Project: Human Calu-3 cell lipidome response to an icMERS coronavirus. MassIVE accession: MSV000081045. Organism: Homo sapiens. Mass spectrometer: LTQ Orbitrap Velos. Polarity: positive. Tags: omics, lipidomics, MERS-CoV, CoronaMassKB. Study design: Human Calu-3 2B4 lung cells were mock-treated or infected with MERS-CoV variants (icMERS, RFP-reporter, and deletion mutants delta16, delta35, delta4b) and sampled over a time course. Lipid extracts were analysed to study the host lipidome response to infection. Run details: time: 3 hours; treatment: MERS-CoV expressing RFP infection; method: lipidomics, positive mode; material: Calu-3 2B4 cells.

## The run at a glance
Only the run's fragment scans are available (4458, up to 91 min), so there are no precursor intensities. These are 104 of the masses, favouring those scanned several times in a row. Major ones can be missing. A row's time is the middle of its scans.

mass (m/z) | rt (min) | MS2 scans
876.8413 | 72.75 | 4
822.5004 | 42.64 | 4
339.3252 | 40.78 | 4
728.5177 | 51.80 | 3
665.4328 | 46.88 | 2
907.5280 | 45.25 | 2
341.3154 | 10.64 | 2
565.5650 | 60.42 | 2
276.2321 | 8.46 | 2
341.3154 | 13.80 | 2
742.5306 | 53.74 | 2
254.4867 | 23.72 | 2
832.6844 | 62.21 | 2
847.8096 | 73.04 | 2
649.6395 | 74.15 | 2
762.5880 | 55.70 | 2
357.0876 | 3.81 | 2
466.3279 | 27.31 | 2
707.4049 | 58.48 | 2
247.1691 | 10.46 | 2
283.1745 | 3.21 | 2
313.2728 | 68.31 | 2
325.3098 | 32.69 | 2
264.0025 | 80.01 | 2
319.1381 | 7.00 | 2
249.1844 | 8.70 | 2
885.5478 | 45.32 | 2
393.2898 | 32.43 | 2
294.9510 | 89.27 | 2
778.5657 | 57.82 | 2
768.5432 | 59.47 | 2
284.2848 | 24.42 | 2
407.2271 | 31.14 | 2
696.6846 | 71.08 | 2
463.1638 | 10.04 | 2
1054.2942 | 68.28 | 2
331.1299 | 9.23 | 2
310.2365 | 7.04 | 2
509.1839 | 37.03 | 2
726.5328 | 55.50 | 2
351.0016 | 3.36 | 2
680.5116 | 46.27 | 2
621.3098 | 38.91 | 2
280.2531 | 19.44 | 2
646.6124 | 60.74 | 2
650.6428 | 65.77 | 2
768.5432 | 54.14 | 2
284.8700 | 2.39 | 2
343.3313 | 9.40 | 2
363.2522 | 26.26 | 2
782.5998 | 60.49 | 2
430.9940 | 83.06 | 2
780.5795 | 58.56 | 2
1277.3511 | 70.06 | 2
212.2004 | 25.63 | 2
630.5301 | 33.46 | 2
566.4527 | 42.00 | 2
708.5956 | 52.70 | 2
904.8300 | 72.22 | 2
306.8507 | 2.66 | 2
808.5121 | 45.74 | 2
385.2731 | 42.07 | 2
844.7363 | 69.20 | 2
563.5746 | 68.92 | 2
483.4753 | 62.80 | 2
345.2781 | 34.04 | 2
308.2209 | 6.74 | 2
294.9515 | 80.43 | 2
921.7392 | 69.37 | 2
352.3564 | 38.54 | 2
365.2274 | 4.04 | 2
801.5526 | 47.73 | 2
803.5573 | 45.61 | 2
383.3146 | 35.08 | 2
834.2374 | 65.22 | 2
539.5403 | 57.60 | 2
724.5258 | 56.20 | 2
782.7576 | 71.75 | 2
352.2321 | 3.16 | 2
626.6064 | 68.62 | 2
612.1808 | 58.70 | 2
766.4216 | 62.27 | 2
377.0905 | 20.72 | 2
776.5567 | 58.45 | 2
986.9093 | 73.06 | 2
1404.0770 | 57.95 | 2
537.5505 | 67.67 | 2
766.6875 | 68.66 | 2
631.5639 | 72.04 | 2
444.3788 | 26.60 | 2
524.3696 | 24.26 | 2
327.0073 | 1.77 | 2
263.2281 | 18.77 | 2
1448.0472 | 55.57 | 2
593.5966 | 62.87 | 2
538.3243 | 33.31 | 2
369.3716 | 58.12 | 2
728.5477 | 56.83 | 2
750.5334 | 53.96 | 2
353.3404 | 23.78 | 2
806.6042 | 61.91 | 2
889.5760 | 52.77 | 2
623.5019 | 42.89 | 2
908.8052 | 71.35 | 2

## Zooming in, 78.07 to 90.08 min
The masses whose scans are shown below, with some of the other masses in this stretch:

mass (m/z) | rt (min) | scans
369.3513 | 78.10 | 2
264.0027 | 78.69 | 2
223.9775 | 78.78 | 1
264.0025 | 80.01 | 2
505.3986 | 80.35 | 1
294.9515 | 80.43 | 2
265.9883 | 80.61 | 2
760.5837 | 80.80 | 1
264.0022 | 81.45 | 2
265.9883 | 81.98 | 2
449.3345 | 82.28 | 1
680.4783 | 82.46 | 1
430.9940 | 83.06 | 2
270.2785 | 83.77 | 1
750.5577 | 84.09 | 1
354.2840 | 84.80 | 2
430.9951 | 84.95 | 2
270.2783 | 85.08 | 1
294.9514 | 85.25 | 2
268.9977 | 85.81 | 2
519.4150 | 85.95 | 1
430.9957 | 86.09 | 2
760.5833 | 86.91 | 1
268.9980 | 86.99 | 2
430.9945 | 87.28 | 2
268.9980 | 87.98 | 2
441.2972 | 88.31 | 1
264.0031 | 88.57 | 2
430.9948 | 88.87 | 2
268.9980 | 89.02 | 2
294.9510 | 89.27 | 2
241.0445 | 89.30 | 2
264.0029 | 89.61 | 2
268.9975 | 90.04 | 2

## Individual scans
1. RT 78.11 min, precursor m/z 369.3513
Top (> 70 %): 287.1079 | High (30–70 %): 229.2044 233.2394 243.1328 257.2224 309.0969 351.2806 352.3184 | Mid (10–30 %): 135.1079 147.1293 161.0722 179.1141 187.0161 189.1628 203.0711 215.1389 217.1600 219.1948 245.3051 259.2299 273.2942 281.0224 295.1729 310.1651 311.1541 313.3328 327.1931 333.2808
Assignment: Tentative composition C27H45+. A better scan would help confirm this. Some main peaks are unassigned, so the spectrum may be mixed.

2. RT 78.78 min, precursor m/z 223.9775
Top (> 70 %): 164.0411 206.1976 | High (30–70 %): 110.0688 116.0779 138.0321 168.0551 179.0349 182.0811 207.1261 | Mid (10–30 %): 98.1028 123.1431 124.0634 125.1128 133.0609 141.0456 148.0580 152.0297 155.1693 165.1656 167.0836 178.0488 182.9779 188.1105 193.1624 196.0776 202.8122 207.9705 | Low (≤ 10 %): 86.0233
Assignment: No confident formula. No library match.

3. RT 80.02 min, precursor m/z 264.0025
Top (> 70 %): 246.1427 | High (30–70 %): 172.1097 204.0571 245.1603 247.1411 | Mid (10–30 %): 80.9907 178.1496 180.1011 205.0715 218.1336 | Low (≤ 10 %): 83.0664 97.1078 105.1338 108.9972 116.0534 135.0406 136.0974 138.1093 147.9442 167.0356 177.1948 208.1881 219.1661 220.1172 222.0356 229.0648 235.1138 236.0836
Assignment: Tentative composition C4H12NO8P2+.

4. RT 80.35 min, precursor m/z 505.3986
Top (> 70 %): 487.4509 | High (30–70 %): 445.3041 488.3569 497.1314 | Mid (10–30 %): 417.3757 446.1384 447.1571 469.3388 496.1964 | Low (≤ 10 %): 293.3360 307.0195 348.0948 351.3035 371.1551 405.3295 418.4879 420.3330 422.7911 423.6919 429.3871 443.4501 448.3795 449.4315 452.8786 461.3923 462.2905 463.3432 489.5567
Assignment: Tentative composition C30H53N2O4+. A better scan would help confirm this.

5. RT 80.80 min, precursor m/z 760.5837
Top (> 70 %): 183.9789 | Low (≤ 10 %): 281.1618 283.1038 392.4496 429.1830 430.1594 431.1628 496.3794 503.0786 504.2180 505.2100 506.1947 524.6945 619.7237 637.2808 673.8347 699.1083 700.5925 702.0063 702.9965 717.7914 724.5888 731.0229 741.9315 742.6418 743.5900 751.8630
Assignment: The ion is C42H83NO8P+. Class: Glycerophospholipids.

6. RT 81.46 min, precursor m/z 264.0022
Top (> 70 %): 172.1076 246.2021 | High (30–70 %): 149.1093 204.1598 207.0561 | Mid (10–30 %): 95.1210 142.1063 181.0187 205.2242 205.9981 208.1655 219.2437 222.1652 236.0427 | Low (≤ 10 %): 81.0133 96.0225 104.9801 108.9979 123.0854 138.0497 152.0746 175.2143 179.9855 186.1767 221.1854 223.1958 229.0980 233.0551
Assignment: Likely inorganic or metal-containing ion. A better scan would help confirm this.

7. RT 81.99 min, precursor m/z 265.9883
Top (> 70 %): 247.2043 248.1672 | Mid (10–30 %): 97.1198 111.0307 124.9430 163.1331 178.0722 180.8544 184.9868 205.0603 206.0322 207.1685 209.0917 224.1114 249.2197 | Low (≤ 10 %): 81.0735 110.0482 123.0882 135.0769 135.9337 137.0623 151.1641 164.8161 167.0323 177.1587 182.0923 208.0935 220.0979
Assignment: Likely inorganic or metal-containing ion. A better scan would help confirm this.

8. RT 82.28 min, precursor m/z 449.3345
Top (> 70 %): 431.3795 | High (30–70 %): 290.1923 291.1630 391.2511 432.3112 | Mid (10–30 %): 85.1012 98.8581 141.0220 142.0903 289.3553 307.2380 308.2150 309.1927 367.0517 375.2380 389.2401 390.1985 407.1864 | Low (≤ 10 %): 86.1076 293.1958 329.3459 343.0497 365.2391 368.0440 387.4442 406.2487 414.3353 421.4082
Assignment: Small ions: 85.1012 C6H13+. No confident formula. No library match.

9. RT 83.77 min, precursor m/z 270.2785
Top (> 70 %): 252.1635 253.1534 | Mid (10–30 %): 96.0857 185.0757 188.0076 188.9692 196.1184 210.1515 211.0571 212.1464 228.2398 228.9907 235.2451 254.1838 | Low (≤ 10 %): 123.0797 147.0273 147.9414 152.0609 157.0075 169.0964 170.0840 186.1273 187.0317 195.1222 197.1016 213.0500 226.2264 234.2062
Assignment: Tentative composition C17H36NO+.

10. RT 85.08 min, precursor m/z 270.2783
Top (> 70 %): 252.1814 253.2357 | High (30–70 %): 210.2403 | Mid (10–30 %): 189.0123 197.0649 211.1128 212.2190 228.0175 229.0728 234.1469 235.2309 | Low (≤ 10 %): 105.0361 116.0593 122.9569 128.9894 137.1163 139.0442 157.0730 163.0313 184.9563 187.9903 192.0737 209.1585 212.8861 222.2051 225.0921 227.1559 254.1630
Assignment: Tentative composition C17H36NO+.

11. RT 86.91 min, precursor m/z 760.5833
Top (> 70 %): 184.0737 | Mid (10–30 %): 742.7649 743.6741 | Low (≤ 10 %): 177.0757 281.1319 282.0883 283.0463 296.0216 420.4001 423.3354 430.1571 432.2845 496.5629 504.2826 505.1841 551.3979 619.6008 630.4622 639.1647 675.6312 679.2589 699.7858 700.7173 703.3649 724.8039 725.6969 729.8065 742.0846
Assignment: Lipid: PC 34:1 (C42H82NO8P, [M+H]+).
Assigned peaks:
  184.0737 C5H15NO4P+
  619.6008 C41H79O3+

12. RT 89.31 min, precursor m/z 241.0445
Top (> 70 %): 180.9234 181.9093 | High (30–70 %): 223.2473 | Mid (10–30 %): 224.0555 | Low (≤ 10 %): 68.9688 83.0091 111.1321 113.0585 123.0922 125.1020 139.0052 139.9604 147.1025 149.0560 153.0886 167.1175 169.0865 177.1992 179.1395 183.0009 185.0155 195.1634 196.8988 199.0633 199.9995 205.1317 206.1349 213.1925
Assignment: Likely inorganic or metal-containing ion. A better scan would help confirm this.

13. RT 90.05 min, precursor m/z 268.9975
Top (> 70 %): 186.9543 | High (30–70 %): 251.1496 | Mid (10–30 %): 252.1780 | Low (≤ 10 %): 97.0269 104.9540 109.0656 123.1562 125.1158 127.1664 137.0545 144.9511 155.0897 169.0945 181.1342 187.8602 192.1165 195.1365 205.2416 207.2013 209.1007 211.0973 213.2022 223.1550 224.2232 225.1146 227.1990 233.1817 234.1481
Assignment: Reads as salt cluster ion (C6H9O6Na4+). A better scan would help confirm this.

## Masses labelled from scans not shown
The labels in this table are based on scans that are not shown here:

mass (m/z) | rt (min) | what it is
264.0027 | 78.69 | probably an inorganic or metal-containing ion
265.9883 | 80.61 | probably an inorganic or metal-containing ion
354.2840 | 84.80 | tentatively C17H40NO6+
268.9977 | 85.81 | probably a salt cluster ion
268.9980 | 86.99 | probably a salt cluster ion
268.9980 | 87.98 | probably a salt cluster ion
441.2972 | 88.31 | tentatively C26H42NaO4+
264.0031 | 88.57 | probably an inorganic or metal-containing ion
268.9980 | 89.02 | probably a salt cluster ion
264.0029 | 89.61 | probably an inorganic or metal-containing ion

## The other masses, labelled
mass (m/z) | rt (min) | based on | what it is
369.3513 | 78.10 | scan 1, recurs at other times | tentatively C27H45+ (the spectrum may be mixed) (perhaps background, or a peak's tail)
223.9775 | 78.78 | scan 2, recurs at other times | unassigned (perhaps background, or a peak's tail)
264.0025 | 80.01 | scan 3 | tentatively C4H12NO8P2+
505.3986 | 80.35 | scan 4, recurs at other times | tentatively C30H53N2O4+ (perhaps background, or a peak's tail)
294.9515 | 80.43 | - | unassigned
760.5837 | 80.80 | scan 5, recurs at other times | C42H83NO8P+ (perhaps background, or a peak's tail)
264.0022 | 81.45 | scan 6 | probably an inorganic or metal-containing ion
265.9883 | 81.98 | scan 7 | probably an inorganic or metal-containing ion
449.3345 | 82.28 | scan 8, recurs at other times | unassigned (perhaps background, or a peak's tail)
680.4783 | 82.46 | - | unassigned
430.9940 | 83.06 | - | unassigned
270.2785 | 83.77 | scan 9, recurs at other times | tentatively C17H36NO+ (perhaps background, or a peak's tail)
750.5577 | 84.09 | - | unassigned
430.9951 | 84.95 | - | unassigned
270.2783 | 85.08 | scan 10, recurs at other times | tentatively C17H36NO+ (perhaps background, or a peak's tail)
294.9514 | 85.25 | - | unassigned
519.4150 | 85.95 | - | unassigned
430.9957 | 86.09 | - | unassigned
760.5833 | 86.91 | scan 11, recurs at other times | PC 34:1, C42H82NO8P [M+H]+ (perhaps background, or a peak's tail)
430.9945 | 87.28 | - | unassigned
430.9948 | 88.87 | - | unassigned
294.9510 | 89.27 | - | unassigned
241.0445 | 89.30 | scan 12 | probably an inorganic or metal-containing ion
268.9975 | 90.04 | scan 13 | probably a salt cluster ion